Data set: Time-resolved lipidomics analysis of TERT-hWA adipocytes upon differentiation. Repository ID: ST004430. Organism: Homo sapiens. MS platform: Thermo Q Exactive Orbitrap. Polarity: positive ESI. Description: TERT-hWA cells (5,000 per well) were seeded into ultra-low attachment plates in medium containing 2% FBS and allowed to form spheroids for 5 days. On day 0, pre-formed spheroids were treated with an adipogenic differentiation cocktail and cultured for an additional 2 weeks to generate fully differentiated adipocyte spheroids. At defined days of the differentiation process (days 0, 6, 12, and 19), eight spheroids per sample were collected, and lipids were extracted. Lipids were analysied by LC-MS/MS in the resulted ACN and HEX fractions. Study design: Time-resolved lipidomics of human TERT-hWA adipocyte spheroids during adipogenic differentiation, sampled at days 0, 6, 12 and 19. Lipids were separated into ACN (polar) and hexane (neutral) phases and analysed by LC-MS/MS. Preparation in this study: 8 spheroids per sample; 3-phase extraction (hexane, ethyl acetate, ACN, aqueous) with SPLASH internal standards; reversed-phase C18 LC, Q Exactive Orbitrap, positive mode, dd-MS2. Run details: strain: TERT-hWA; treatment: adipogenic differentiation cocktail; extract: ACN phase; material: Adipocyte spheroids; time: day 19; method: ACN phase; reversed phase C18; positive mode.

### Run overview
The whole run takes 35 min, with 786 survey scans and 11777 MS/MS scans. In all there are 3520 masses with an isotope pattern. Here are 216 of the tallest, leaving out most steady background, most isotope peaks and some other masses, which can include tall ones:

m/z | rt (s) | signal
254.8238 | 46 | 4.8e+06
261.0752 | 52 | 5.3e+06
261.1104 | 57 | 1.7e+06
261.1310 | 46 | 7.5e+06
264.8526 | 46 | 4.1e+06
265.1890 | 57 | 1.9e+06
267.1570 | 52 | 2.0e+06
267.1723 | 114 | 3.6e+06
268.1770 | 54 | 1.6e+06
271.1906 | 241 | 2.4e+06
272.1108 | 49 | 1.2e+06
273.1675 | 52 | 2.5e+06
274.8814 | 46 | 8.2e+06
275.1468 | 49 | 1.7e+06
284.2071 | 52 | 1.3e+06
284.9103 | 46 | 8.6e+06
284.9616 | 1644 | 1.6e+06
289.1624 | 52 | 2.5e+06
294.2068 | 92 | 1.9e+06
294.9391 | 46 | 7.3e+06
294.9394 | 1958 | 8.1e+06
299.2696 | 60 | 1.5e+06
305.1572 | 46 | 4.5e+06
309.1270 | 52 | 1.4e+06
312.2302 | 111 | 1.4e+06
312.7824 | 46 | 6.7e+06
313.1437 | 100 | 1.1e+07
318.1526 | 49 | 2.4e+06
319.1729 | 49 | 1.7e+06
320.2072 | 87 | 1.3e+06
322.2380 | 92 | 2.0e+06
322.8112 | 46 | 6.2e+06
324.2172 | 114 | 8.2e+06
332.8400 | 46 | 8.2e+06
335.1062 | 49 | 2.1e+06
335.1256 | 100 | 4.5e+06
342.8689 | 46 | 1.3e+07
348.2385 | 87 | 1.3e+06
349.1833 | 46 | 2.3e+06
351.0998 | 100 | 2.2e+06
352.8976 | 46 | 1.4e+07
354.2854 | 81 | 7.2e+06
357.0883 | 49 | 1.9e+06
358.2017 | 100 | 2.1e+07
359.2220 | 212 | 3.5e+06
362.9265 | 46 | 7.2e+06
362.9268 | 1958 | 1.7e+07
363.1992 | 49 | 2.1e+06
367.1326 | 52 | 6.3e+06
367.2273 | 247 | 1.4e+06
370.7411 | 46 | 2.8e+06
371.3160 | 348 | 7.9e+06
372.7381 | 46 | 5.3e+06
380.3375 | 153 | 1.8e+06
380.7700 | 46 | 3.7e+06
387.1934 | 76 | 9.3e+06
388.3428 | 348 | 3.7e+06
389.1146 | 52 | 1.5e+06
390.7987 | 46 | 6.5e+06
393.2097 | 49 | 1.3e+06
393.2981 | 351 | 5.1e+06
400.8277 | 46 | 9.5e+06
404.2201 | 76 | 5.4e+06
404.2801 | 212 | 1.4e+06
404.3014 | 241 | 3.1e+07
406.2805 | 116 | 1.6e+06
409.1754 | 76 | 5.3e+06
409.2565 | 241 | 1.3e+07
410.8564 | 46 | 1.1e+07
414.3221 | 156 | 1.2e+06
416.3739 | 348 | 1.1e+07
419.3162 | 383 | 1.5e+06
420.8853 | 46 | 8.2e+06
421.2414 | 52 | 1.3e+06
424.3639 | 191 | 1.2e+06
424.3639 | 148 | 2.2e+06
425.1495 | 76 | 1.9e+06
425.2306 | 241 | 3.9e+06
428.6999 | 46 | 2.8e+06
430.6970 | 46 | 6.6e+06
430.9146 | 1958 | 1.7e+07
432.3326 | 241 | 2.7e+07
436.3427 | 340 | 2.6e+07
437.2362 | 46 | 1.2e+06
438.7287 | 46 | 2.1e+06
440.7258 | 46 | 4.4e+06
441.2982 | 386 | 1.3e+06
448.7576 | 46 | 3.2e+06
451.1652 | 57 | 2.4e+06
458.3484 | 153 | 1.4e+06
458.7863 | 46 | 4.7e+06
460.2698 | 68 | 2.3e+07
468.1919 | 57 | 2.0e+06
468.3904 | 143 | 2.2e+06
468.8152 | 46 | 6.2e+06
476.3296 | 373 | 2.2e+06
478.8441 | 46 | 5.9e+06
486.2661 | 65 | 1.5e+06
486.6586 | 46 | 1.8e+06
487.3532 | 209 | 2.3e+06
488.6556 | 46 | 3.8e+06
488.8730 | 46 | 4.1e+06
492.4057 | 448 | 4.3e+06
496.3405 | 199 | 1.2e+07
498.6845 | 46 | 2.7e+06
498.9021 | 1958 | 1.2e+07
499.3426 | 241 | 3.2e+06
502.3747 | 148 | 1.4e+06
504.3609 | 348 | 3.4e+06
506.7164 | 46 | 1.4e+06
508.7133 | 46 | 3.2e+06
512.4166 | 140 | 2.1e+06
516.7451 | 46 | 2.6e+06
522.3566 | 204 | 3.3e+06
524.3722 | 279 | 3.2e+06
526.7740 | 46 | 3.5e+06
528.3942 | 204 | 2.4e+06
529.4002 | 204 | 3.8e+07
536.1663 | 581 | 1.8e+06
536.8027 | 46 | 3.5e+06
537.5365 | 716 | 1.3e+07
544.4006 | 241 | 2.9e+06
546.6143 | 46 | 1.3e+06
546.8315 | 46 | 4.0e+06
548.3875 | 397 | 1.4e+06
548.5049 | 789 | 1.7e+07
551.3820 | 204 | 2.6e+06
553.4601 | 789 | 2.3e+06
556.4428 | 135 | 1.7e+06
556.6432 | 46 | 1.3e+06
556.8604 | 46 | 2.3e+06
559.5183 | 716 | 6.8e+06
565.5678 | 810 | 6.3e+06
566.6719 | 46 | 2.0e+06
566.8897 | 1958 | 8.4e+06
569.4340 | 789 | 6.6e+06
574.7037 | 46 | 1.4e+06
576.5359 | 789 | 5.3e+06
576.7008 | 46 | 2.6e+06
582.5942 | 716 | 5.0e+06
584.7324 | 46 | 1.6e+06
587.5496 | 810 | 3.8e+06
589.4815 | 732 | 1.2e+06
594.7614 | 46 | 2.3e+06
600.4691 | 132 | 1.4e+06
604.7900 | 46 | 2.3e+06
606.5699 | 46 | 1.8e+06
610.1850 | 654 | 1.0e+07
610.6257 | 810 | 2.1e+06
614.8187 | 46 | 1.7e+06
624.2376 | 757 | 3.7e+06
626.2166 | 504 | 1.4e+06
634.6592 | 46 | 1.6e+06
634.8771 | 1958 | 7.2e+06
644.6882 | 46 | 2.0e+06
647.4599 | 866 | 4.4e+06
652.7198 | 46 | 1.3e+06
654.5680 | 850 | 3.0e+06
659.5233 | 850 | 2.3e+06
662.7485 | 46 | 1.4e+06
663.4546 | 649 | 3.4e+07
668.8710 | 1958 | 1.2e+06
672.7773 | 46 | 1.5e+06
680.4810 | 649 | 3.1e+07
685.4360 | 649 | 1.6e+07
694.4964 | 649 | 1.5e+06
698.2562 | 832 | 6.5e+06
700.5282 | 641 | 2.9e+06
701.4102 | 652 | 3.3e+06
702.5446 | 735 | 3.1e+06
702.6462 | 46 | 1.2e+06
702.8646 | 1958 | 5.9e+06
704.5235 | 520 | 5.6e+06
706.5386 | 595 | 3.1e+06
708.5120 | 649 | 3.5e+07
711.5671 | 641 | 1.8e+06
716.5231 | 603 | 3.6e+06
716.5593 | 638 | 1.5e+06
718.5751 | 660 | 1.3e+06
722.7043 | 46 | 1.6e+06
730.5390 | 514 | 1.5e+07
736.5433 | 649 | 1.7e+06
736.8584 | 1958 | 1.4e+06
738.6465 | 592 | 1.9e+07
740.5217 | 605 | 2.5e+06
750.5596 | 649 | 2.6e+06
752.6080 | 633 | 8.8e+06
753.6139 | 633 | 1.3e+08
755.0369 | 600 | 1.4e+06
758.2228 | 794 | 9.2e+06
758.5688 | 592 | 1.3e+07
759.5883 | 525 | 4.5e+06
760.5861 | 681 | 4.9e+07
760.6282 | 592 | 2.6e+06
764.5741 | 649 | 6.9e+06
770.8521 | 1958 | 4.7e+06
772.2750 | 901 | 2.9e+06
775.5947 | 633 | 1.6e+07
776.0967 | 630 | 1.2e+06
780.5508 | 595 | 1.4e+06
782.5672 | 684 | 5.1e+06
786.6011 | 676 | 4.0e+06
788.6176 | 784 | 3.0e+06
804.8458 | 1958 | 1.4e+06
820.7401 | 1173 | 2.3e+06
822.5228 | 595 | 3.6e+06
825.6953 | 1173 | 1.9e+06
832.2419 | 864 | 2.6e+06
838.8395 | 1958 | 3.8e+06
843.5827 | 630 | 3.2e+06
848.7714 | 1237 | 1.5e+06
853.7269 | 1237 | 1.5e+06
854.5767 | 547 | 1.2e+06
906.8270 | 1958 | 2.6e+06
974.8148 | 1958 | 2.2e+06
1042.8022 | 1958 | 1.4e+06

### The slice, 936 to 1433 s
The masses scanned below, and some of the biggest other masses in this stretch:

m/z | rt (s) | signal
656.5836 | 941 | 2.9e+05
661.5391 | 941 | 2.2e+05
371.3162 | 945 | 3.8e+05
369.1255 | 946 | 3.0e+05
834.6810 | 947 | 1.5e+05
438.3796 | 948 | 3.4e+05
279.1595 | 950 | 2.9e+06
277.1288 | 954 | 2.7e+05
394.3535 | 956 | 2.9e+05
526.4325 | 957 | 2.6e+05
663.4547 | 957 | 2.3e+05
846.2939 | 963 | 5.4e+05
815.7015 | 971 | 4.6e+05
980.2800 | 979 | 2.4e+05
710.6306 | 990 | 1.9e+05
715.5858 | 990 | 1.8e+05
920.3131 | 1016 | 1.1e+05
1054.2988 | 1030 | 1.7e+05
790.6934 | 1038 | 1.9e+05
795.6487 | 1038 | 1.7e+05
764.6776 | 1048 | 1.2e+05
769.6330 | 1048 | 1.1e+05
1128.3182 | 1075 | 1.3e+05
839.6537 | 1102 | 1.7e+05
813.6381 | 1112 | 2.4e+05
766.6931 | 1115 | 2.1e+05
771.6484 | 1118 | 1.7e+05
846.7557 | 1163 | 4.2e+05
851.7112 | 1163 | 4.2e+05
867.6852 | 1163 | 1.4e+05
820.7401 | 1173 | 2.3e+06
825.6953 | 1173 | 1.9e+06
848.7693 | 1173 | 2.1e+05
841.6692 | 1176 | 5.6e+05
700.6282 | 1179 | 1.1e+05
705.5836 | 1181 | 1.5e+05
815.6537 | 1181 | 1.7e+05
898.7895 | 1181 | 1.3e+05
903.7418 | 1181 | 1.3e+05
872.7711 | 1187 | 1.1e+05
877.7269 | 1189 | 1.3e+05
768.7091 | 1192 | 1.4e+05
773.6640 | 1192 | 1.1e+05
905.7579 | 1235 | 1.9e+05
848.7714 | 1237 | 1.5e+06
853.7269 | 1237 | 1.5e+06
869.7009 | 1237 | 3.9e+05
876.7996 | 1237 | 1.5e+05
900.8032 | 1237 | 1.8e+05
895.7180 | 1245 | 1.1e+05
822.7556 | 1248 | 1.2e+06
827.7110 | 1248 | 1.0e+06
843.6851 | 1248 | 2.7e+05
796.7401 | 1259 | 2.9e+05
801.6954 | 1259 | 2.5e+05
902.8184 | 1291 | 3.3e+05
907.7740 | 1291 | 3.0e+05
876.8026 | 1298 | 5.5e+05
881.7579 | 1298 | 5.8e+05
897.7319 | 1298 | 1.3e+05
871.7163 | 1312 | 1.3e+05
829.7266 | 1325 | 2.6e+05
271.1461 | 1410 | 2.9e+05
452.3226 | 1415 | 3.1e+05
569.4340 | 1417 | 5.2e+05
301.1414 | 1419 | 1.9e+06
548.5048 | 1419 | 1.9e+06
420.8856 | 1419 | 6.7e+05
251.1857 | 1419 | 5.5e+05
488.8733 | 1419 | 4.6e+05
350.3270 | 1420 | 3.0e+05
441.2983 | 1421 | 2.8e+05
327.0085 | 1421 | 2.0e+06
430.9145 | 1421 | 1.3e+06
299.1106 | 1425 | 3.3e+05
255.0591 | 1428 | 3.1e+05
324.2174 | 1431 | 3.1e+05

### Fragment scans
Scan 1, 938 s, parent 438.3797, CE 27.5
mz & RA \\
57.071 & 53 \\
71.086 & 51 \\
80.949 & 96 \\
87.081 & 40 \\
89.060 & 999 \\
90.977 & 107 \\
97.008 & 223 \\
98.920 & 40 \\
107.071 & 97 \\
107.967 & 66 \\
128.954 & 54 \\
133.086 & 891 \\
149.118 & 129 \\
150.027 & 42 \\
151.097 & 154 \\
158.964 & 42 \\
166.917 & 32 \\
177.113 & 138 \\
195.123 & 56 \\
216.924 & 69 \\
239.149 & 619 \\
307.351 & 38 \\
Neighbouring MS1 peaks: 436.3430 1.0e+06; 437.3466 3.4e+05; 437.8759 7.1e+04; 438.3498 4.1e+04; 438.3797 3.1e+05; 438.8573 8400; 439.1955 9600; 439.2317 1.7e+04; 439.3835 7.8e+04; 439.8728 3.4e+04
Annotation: C23H52NO6+; most likely C23H48O6 as [M+NH4]+. No structure assigned. Class: Organooxygen compounds.
Fragment ions: 239.149 = C10H23O6+; 195.123 = C8H19O5+; 151.097 = C6H15O4+; 149.118 = C7H17O3+; 107.071 = C4H11O3+; 87.081 = C5H11O+; 71.086 = C5H11+; 57.071 = C4H9+

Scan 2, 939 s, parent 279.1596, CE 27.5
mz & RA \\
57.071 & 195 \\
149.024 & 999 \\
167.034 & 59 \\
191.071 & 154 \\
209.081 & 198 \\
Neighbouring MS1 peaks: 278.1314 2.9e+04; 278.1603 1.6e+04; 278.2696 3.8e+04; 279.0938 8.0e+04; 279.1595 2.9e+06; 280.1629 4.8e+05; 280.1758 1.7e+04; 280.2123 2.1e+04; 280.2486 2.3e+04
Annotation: C16H23O4+; most likely C16H22O4 as [M+H]+. No structure assigned. Class: Benzene and substituted derivatives.
Fragment ions: 209.081 = C11H13O4+ (loss of C5H10); 191.071 = C11H11O3+ (loss of C5H12O); 167.034 = C8H7O4+; 149.024 = C8H5O3+; 57.071 = C4H9+
Ranked candidates for C16H22O4 [M+H]+: 2-O-pentan-2-yl 1-O-propyl benzene-1,2-dicarboxylate, CCCOC(=O)c1ccccc1C(=O)OC(C)CCC 0.06; Dibutyl phthalate, CCCCOC(=O)c1ccccc1C(=O)OCCCC 0.04; Diisobutyl phthalate, CC(C)COC(=O)c1ccccc1C(=O)OCC(C)C 0.03; something else 0.87

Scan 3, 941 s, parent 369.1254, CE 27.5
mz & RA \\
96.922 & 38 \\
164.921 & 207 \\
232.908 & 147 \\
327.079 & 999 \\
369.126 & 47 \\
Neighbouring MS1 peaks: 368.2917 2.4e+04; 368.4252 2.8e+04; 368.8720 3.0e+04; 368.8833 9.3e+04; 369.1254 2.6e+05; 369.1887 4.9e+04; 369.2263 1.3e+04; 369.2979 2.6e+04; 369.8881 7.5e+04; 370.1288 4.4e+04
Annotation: C21H22O4P+; most likely C21H21O4P as [M+H]+. No structure assigned. Class: Organic phosphoric acids and derivatives.
Fragment ions: 369.126 = C21H22O4P+ (precursor); 327.079 = C18H16O4P+ (loss of C3H6)
Ranked candidates for C21H21O4P [M+H]+: 2-Isopropylphenyl diphenyl phosphate, CC(C)c1ccccc1OP(=O)(Oc1ccccc1)Oc1ccccc1 0.24; diphenyl (4-propan-2-ylphenyl) phosphate, CC(C)c1ccc(OP(=O)(Oc2ccccc2)Oc2ccccc2)cc1 0.07; something else 0.69

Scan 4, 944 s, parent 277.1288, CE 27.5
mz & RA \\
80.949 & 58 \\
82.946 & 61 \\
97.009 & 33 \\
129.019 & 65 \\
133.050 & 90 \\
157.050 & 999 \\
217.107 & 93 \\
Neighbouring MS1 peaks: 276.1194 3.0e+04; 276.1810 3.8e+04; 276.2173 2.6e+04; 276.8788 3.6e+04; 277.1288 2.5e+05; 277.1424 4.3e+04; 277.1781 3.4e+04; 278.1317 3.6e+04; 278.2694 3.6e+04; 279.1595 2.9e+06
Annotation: Level 2: Triethyl citrate | C12H20O7 | [M+H]+ | CCOC(=O)CC(O)(CC(=O)OCC)C(=O)OCC. (Organic acids and derivatives / Carboxylic acids and derivatives).
Fragment ions: 157.050 = C7H9O4+; 133.050 = C5H9O4+; 129.019 = C5H5O4+

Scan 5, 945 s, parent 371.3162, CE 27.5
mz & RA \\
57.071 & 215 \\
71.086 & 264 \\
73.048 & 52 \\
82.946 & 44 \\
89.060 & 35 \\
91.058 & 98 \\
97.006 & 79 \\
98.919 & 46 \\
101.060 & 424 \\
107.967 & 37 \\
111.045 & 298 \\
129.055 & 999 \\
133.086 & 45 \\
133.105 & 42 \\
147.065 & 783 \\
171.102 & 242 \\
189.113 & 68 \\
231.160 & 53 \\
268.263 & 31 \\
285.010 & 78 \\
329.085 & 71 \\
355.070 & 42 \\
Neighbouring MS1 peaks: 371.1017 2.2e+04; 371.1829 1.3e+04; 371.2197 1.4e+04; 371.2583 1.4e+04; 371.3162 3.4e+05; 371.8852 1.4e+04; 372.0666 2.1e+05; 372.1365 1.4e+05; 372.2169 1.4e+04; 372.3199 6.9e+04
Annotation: [M+H]+ of C22H42O4. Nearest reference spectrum Di(2-ethylhexyl) adipate, C(C)C(CCCC)COC(=O)CCCCC(=O)OCC(CC)CCCC; the fit is partial, so an isomer is as likely. Compound class: Fatty Acyls.
Fragment ions: 147.065 = C6H11O4+; 129.055 = C6H9O3+; 111.045 = C6H7O2+; 101.060 = C5H9O2+; 71.086 = C5H11+; 57.071 = C4H9+

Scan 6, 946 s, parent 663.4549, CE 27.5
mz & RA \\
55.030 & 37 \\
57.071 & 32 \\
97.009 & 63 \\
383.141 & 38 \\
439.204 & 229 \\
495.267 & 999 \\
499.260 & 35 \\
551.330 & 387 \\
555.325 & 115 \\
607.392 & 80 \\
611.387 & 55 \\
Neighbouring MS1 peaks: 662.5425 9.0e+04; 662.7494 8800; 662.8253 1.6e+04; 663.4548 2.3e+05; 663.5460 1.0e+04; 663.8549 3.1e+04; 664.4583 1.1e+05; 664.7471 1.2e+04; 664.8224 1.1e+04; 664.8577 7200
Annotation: C42H63O4P, seen as [M+H]+. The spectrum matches Tris(2,4-di-tert-butylphenyl)phosphate, CC(C)(C)c1ccc(OP(=O)(Oc2ccc(C(C)(C)C)cc2C(C)(C)C)Oc2ccc(C(C)(C)C)cc2C(C)(C)C)c(C(C)(C)C)c1 (MSI level 2). Class: Organic acids and derivatives > Organic phosphoric acids and derivatives.
Fragment ions: 607.392 = C38H56O4P+ (loss of C4H8); 551.330 = C34H48O4P+; 495.267 = C30H40O4P+; 439.204 = C26H32O4P+; 383.141 = C22H24O4P+

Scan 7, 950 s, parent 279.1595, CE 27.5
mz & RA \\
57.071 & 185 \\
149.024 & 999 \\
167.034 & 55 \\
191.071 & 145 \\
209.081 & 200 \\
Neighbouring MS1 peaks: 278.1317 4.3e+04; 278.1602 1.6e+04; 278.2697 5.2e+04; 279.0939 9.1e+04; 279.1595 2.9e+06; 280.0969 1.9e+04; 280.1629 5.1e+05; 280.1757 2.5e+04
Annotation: C16H23O4+; most likely C16H22O4 as [M+H]+. No structure assigned. Class: Benzene and substituted derivatives.
Fragment ions: 209.081 = C11H13O4+ (loss of C5H10); 191.071 = C11H11O3+ (loss of C5H12O); 167.034 = C8H7O4+; 149.024 = C8H5O3+; 57.071 = C4H9+
Ranked candidates for C16H22O4 [M+H]+: 2-O-pentan-2-yl 1-O-propyl benzene-1,2-dicarboxylate, CCCOC(=O)c1ccccc1C(=O)OC(C)CCC 0.06; Dibutyl phthalate, CCCCOC(=O)c1ccccc1C(=O)OCCCC 0.04; Diisobutyl phthalate, CC(C)COC(=O)c1ccccc1C(=O)OCC(C)C 0.03; something else 0.87

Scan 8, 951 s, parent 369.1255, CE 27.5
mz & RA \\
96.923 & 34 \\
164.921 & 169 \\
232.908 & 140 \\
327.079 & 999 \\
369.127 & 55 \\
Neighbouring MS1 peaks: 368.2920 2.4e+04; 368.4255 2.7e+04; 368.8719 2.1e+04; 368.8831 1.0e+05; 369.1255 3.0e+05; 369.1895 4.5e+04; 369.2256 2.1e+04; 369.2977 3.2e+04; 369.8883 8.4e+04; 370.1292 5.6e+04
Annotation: C21H22O4P+; most likely C21H21O4P as [M+H]+. No structure assigned.
Fragment ions: 369.127 = C21H22O4P+ (precursor); 327.079 = C18H16O4P+ (loss of C3H6)
Ranked candidates for C21H21O4P [M+H]+: 2-Isopropylphenyl diphenyl phosphate, CC(C)c1ccccc1OP(=O)(Oc1ccccc1)Oc1ccccc1 0.24; diphenyl (4-propan-2-ylphenyl) phosphate, CC(C)c1ccc(OP(=O)(Oc2ccccc2)Oc2ccccc2)cc1 0.07; something else 0.69

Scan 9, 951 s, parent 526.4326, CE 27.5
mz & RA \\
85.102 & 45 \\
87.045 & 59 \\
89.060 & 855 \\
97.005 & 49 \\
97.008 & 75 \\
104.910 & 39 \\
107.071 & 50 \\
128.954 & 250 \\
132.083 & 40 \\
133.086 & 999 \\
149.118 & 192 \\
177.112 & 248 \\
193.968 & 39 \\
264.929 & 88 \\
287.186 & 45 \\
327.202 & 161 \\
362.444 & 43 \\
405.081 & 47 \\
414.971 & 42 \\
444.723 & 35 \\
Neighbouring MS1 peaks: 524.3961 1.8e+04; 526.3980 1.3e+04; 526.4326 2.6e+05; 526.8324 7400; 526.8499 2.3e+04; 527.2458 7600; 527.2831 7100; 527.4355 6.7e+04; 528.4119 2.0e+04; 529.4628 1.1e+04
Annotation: C27H60NO8+; most likely C27H56O8 as [M+NH4]+. No structure assigned. Class: Organooxygen compounds.
Fragment ions: 327.202 = C14H31O8+; 287.186 = C15H27O5+; 149.118 = C7H17O3+; 107.071 = C4H11O3+; 87.045 = C4H7O2+; 85.102 = C6H13+
Ranked candidates for C27H56O8 [M+NH4]+: CCCCCCCCCCCCCOCCOCCOCCOCCOCCOCCOCCO 0.27; CC(C)CCCCCCCCCCOCCOCCOCCOCCOCCOCCOCCO 0.07; CCCCCCCCCCCC(C)OCCOCCOCCOCCOCCOCCOCCO (in silico) 0.04; something else 0.62

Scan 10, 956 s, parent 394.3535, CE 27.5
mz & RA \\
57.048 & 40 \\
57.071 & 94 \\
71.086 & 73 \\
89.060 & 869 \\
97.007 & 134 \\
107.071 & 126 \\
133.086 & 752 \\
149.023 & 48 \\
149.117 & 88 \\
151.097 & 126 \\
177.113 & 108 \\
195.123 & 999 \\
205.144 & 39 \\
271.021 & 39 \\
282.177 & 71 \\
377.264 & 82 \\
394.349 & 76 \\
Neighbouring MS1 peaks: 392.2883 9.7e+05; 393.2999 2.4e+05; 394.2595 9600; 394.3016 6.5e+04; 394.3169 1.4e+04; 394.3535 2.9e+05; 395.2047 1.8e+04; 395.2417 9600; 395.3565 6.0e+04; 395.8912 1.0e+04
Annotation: C21H48NO5+; most likely C21H44O5 as [M+NH4]+. No structure assigned. Class: Organooxygen compounds.
Fragment ions: 195.123 = C8H19O5+; 151.097 = C6H15O4+; 149.117 = C7H17O3+; 107.071 = C4H11O3+; 71.086 = C5H11+; 57.071 = C4H9+
Ranked candidates for C21H44O5 [M+NH4]+: 2-[2-[2-(2-tridecoxyethoxy)ethoxy]ethoxy]ethanol, CCCCCCCCCCCCCOCCOCCOCCOCCO 0.13; 2-[2-[2-(2-tridecan-7-yloxyethoxy)ethoxy]ethoxy]ethanol, CCCCCCC(CCCCCC)OCCOCCOCCOCCO 0.06; CCCCCCCCCCCC(C)OCCOCCOCCOCCO (in silico) 0.04; something else 0.77

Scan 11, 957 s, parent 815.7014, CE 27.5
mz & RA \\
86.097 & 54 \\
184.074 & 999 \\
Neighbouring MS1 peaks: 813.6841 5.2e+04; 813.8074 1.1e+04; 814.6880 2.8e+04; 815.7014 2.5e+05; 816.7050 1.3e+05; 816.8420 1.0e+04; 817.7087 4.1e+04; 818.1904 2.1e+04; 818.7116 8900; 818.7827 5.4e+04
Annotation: [M+H]+ of SM 42:1;O2, C47H95N2O6P (rule-based lipid annotation).
Fragment ions: 184.074 = C5H15NO4P+; 86.097 = C5H12N+

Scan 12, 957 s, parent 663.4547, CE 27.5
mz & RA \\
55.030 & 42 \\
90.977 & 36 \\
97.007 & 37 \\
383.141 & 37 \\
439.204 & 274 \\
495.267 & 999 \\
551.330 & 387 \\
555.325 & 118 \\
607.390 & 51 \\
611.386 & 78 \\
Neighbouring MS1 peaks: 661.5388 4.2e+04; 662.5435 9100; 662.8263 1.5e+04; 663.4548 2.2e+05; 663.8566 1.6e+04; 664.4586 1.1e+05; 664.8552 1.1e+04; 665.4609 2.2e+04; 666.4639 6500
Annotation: Tris(2,4-di-tert-butylphenyl)phosphate, C42H63O4P, [M+H]+, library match (level 2). SMILES CC(C)(C)c1ccc(OP(=O)(Oc2ccc(C(C)(C)C)cc2C(C)(C)C)Oc2ccc(C(C)(C)C)cc2C(C)(C)C)c(C(C)(C)C)c1. (Organic acids and derivatives > Organic phosphoric acids and derivatives).
Fragment ions: 551.330 = C34H48O4P+; 495.267 = C30H40O4P+; 439.204 = C26H32O4P+; 383.141 = C22H24O4P+

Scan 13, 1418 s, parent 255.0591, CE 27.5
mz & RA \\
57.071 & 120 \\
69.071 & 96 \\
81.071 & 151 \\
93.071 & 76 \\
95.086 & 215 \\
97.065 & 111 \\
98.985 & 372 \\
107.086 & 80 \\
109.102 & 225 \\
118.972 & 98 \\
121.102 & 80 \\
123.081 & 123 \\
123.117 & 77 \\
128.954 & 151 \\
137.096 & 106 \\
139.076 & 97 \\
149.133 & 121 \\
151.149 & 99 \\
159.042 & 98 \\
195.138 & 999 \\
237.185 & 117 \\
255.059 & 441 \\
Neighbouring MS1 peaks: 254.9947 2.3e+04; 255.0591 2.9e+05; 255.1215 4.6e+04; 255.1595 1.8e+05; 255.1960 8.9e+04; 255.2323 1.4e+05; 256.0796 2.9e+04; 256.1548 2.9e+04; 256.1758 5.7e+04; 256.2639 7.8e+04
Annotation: Formula: undetermined. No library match. The spectrum may be mixed.

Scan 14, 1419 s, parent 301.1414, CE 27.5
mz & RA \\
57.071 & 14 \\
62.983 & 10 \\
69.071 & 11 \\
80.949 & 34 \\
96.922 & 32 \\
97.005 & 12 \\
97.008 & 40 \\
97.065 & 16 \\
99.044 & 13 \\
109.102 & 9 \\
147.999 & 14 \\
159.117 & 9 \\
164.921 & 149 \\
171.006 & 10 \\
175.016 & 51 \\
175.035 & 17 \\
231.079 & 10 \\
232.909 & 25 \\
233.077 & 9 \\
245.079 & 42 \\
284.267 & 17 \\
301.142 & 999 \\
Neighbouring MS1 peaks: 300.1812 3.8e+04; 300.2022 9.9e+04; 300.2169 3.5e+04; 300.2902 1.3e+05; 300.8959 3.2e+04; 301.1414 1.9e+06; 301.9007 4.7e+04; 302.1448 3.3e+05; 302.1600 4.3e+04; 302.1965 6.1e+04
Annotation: Tentative composition C16H22NaO4+. A better scan would help confirm this.

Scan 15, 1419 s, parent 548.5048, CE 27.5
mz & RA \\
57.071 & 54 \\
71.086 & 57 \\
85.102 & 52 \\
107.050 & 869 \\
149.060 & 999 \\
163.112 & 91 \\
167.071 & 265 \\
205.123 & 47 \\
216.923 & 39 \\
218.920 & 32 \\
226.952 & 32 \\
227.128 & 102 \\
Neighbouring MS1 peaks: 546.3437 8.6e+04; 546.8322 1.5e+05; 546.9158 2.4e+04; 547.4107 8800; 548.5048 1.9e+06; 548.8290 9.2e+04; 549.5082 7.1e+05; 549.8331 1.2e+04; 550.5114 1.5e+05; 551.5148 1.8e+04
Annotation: Likely Irganox 1076, CCCCCCCCCCCCCCCCCCOC(=O)CCc1cc(C(C)(C)C)c(O)c(C(C)(C)C)c1 or a close isomer (C35H62O3, [M+NH4]+). Class: Fatty Acyls.
Fragment ions: 205.123 = C13H17O2+; 167.071 = C9H11O3+; 163.112 = C11H15O+; 149.060 = C9H9O2+; 107.050 = C7H7O+; 85.102 = C6H13+; 71.086 = C5H11+; 57.071 = C4H9+

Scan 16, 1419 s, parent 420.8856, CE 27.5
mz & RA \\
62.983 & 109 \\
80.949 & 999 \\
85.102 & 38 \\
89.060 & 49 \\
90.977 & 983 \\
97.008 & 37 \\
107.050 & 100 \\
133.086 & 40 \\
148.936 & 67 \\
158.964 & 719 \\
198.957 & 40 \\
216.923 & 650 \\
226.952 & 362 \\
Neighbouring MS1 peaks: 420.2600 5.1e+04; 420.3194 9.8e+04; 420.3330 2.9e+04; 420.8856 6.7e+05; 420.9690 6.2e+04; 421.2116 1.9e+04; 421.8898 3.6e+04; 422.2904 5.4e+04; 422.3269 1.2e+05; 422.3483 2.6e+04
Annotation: Likely inorganic or metal-containing ion.

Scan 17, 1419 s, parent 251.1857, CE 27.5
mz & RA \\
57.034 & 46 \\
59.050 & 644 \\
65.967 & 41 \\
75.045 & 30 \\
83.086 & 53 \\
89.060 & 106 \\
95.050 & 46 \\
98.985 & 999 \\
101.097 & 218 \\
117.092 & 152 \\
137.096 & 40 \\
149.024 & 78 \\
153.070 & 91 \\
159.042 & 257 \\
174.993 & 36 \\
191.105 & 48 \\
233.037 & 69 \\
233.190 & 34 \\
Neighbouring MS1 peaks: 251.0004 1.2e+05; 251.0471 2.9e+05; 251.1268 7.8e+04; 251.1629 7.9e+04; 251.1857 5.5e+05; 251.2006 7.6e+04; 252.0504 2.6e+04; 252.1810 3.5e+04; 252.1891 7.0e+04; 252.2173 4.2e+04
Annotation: C12H27O5+; most likely C12H26O5 as [M+H]+. No structure assigned. The spectrum may be mixed.

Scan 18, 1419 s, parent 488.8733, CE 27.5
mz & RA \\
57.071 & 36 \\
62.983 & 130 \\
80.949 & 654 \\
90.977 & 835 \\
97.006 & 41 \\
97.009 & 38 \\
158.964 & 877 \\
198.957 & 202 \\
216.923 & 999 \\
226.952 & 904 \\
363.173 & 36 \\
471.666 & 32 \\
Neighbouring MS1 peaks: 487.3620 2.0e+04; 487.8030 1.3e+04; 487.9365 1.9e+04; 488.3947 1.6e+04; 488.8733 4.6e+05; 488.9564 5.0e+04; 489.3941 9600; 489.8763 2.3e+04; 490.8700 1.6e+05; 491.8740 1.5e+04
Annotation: Likely inorganic or metal-containing ion.

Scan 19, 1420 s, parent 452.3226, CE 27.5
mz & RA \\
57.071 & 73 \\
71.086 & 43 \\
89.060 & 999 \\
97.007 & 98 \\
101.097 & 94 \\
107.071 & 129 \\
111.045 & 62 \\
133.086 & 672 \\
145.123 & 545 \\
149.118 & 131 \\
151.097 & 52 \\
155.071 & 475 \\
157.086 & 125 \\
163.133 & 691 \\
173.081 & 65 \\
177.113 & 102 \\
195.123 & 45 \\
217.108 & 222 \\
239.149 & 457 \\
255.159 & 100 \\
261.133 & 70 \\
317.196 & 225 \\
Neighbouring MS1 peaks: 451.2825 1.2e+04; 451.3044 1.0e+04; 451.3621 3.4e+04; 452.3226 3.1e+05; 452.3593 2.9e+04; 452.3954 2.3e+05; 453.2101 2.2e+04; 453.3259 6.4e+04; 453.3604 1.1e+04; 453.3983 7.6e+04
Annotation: [M+NH4]+ of C22H42O8, probably Bis[2-(2-butoxyethoxy)ethyl] hexandioate, CCCCOCCOCCOC(=O)CCCCC(=O)OCCOCCOCCCC.
Fragment ions: 239.149 = C10H23O6+; 217.108 = C10H17O5+; 195.123 = C8H19O5+; 177.113 = C8H17O4+; 173.081 = C8H13O4+; 163.133 = C8H19O3+; 157.086 = C8H13O3+; 155.071 = C8H11O3+; 151.097 = C6H15O4+; 149.118 = C7H17O3+; 145.123 = C8H17O2+; 133.086 = C6H13O3+; 111.045 = C6H7O2+; 107.071 = C4H11O3+; 101.097 = C6H13O+; 89.060 = C4H9O2+; 71.086 = C5H11+; 57.071 = C4H9+
Ranked candidates for C22H42O8 [M+NH4]+: Bis[2-(2-butoxyethoxy)ethyl] hexandioate, CCCCOCCOCCOC(=O)CCCCC(=O)OCCOCCOCCCC 0.72; something else 0.28

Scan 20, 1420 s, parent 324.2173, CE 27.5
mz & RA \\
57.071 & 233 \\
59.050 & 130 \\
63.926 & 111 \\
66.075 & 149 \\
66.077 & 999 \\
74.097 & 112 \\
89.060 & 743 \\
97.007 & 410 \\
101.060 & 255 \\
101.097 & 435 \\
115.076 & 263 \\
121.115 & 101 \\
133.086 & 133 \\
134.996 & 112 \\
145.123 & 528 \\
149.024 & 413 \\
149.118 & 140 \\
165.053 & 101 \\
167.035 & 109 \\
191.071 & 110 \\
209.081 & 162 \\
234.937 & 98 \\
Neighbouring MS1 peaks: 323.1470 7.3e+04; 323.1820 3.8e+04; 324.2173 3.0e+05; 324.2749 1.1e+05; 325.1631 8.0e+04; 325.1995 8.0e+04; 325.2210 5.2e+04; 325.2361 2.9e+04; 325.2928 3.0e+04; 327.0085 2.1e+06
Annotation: Ion formula C18H30NO4+; adduct and structure open.
Fragment ions: 209.081 = C11H13O4+; 167.035 = C8H7O4+; 149.118 = C7H17O3+; 149.024 = C8H5O3+; 145.123 = C8H17O2+; 115.076 = C6H11O2+; 101.097 = C6H13O+; 101.060 = C5H9O2+; 59.050 = C3H7O+; 57.071 = C4H9+

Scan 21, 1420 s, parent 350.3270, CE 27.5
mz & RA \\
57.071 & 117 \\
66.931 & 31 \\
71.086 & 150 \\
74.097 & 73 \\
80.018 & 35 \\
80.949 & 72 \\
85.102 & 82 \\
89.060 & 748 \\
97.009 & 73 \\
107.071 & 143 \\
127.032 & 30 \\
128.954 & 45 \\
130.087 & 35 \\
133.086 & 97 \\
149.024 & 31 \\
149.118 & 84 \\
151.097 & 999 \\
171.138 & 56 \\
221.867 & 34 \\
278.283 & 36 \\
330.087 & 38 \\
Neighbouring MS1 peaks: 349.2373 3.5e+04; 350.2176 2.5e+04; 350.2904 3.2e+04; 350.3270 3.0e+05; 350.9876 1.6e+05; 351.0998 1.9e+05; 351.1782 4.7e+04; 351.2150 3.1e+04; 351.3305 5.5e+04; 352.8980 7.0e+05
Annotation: Tentatively 2-[2-(2-tridecoxyethoxy)ethoxy]ethanol, CCCCCCCCCCCCCOCCOCCOCCO or a related isomer (C19H40O4, [M+NH4]+). Class: Organooxygen compounds.
Fragment ions: 171.138 = C10H19O2+; 151.097 = C6H15O4+; 149.118 = C7H17O3+; 107.071 = C4H11O3+; 85.102 = C6H13+; 71.086 = C5H11+; 57.071 = C4H9+

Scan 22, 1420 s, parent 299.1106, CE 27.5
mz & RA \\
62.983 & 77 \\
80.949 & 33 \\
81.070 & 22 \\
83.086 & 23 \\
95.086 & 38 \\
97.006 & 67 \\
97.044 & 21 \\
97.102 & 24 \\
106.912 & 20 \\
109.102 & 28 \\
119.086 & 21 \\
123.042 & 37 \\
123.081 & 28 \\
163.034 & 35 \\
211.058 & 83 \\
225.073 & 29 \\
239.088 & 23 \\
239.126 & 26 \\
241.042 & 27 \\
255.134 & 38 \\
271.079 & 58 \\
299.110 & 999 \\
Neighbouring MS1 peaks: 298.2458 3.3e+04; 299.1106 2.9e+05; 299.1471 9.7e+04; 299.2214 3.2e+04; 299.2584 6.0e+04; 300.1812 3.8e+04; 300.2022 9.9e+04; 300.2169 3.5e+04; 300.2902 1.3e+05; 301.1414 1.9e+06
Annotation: [M+Na]+ of C12H20O7, probably Triethyl citrate, CCOC(=O)CC(O)(CC(=O)OCC)C(=O)OCC. Class: Carboxylic acids and derivatives.
Fragment ions: 299.110 = C12H20NaO7+ (precursor); 271.079 = C10H16NaO7+ (loss of C2H4); 225.073 = C9H14NaO5+ (loss of C3H6O2); 211.058 = C8H12NaO5+ (loss of C4H8O2); 123.081 = C8H11O+; 123.042 = C5H8NaO2+; 119.086 = C9H11+; 109.102 = C8H13+; 97.102 = C7H13+; 95.086 = C7H11+; 83.086 = C6H11+; 81.070 = C6H9+
Ranked candidates for C12H20O7 [M+Na]+: Triethyl citrate, CCOC(=O)CC(O)(CC(=O)OCC)C(=O)OCC 0.83; something else 0.17

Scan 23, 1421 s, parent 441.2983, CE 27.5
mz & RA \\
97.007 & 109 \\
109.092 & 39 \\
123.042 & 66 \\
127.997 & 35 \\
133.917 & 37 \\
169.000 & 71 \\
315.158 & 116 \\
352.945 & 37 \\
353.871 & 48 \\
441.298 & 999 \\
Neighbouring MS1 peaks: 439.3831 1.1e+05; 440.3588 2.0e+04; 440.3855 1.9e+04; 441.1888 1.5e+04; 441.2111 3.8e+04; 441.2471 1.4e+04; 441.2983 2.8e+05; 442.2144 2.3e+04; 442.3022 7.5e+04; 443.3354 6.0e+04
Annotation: Tentative composition C26H42NaO4+. A better scan would help confirm this.

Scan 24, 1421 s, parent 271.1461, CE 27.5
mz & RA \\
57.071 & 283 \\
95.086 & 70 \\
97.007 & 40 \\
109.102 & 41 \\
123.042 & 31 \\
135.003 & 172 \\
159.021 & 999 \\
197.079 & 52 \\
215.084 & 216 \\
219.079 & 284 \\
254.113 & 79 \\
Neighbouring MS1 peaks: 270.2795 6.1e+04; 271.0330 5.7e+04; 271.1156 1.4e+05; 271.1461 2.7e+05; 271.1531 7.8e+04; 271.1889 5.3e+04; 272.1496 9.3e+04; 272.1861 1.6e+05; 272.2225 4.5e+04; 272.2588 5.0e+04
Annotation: Tentative composition C14H24O3P+. The call may need more than this one scan. The spectrum may be mixed.
Fragment ions: 215.084 = C10H16O3P+ (loss of C4H8); 159.021 = C6H8O3P+; 109.102 = C8H13+; 95.086 = C7H11+; 57.071 = C4H9+
Ranked candidates for C14H23O3P [M+H]+: (2,4-ditert-butylphenyl) dihydrogen phosphite, CC(C)(C)c1ccc(OP(O)O)c(C(C)(C)C)c1 0.23; something else 0.77

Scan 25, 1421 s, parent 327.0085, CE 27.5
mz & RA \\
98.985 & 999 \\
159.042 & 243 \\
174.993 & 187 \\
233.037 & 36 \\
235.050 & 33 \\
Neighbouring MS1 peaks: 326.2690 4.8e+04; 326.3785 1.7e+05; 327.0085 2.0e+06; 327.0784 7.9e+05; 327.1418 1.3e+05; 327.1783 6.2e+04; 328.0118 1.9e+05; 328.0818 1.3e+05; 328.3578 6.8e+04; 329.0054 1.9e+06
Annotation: Tentative composition C9H19Cl3O4P+.

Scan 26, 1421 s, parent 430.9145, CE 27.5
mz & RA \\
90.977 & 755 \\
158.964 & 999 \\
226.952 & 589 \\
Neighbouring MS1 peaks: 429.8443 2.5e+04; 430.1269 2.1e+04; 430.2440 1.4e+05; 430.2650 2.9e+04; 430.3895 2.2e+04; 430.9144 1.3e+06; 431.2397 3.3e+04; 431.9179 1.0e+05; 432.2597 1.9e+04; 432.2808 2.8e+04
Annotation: Likely salt cluster ion.

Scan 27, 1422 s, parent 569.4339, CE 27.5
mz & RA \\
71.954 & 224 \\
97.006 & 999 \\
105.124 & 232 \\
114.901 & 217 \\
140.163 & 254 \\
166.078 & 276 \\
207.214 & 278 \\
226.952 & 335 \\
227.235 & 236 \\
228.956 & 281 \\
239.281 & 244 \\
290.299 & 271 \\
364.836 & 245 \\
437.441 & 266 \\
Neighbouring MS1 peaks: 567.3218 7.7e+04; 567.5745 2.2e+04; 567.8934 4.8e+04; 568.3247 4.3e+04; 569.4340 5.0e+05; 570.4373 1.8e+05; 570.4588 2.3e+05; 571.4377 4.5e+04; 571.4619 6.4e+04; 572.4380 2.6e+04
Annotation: Ion formula C35H62KO3+; adduct and structure open. This ion alone may not settle the call. Some main peaks are unassigned, so the spectrum may be mixed.

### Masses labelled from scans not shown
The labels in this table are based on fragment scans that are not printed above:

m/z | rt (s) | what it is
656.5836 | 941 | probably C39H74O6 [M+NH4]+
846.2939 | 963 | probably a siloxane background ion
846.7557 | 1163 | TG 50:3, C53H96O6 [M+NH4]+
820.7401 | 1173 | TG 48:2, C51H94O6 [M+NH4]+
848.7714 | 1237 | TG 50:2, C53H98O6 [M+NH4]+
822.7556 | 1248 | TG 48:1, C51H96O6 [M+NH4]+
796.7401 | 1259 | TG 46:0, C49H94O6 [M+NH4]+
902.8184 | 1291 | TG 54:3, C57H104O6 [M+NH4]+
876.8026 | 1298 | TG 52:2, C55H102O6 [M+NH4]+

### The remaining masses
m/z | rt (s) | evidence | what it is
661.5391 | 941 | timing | probably [M+Na]+ of the molecule that gives 656.5836 (C39H74O6)
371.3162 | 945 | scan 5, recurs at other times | tentatively Di(2-ethylhexyl) adipate or an isomer, C22H42O4 [M+H]+, usually a lab contaminant (perhaps background, or a peak's tail)
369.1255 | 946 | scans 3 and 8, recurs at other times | probably C21H21O4P [M+H]+ (perhaps background, or a peak's tail)
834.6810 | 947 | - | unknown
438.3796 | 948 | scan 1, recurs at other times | probably C23H48O6 [M+NH4]+ (perhaps background, or a peak's tail)
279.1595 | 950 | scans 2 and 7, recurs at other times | probably C16H22O4 [M+H]+ (perhaps background, or a peak's tail)
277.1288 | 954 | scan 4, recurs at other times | putatively Triethyl citrate, C12H20O7 [M+H]+, usually a lab contaminant (perhaps background, or a peak's tail)
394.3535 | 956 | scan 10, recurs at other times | probably C21H44O5 [M+NH4]+ (perhaps background, or a peak's tail)
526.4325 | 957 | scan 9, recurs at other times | probably C27H56O8 [M+NH4]+ (perhaps background, or a peak's tail)
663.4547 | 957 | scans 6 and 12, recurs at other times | putatively Tris(2,4-di-tert-butylphenyl)phosphate, C42H63O4P [M+H]+, usually a lab contaminant (perhaps background, or a peak's tail)
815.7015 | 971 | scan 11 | SM 42:1;O2, C47H95N2O6P [M+H]+
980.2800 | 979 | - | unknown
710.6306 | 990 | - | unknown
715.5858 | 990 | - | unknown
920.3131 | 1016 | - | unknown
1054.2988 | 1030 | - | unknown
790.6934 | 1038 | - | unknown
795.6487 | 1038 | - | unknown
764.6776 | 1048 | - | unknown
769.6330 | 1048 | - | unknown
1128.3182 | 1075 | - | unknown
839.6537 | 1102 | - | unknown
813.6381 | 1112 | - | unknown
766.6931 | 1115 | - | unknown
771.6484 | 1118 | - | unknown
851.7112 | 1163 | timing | probably [M+Na]+ of the molecule that gives 846.7557 (TG 50:3)
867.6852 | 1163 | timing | probably [M+K]+ of the molecule that gives 846.7557 (TG 50:3)
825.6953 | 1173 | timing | probably [M+Na]+ of the molecule that gives 820.7401 (TG 48:2)
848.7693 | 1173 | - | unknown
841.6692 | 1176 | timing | probably [M+K]+ of the molecule that gives 820.7401 (TG 48:2)
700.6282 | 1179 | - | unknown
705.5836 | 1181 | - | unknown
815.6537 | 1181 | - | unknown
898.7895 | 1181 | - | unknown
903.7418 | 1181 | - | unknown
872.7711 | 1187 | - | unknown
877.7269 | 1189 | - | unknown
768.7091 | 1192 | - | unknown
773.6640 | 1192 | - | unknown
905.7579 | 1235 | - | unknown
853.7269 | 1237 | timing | probably [M+Na]+ of the molecule that gives 848.7714 (TG 50:2)
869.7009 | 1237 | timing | probably [M+K]+ of the molecule that gives 848.7714 (TG 50:2)
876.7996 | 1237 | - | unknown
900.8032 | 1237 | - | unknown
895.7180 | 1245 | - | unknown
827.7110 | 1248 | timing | probably [M+Na]+ of the molecule that gives 822.7556 (TG 48:1)
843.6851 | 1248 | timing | probably [M+K]+ of the molecule that gives 822.7556 (TG 48:1)
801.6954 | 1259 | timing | probably [M+Na]+ of the molecule that gives 796.7401 (TG 46:0)
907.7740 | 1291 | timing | probably [M+Na]+ of the molecule that gives 902.8184 (TG 54:3)
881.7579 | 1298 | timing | probably [M+Na]+ of the molecule that gives 876.8026 (TG 52:2)
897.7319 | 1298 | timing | probably [M+K]+ of the molecule that gives 876.8026 (TG 52:2)
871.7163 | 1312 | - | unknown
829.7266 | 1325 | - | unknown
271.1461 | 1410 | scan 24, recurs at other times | tentatively C14H24O3P+ (the spectrum may be mixed) (perhaps background, or a peak's tail)
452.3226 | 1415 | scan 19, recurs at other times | likely Bis[2-(2-butoxyethoxy)ethyl] hexandioate, C22H42O8 [M+NH4]+, usually a lab contaminant (perhaps background, or a peak's tail)
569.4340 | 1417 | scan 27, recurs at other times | probably C35H62KO3+ (the spectrum may be mixed) (perhaps background, or a peak's tail)
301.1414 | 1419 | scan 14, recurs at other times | tentatively C16H22NaO4+ (perhaps background, or a peak's tail)
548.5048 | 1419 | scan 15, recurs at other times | likely Irganox 1076 or an isomer, C35H62O3 [M+NH4]+, usually a lab contaminant (perhaps background, or a peak's tail)
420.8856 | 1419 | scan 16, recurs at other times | probably an inorganic or metal-containing ion (perhaps background, or a peak's tail)
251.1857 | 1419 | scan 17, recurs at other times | probably C12H26O5 [M+H]+ (the spectrum may be mixed) (perhaps background, or a peak's tail)
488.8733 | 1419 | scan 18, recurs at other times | probably an inorganic or metal-containing ion (perhaps background, or a peak's tail)
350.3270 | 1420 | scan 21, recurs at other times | tentatively 2-[2-(2-tridecoxyethoxy)ethoxy]ethanol or an isomer, C19H40O4 [M+NH4]+, usually a lab contaminant (perhaps background, or a peak's tail)
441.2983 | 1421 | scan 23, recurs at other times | tentatively C26H42NaO4+ (perhaps background, or a peak's tail)
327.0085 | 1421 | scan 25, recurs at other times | tentatively C9H19Cl3O4P+ (perhaps background, or a peak's tail)
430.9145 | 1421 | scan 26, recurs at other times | probably a salt cluster ion (perhaps background, or a peak's tail)
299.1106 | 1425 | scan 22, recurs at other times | likely Triethyl citrate, C12H20O7 [M+Na]+, usually a lab contaminant (perhaps background, or a peak's tail)
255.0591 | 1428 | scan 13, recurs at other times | unknown (perhaps background, or a peak's tail)
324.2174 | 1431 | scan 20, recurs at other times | C18H30NO4+ (perhaps background, or a peak's tail)

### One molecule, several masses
- At 941 s, 2 masses probably come from one molecule, C39H74O6: 656.5836 [M+NH4]+ and 661.5391 [M+Na]+.
- At 1163 s, 3 masses probably come from one molecule, TG 50:3 (C53H96O6): 846.7557 [M+NH4]+, 851.7112 [M+Na]+ and 867.6852 [M+K]+.
- At 1173 s, 3 masses probably come from one molecule, TG 48:2 (C51H94O6): 820.7401 [M+NH4]+, 825.6953 [M+Na]+ and 841.6692 [M+K]+.
- At 1237 s, 3 masses probably come from one molecule, TG 50:2 (C53H98O6): 848.7714 [M+NH4]+, 853.7269 [M+Na]+ and 869.7009 [M+K]+.
- At 1248 s, 3 masses probably come from one molecule, TG 48:1 (C51H96O6): 822.7556 [M+NH4]+, 827.7110 [M+Na]+ and 843.6851 [M+K]+.
- At 1259 s, 2 masses probably come from one molecule, TG 46:0 (C49H94O6): 796.7401 [M+NH4]+ and 801.6954 [M+Na]+.
- At 1291 s, 2 masses probably come from one molecule, TG 54:3 (C57H104O6): 902.8184 [M+NH4]+ and 907.7740 [M+Na]+.
- At 1298 s, 3 masses probably come from one molecule, TG 52:2 (C55H102O6): 876.8026 [M+NH4]+, 881.7579 [M+Na]+ and 897.7319 [M+K]+.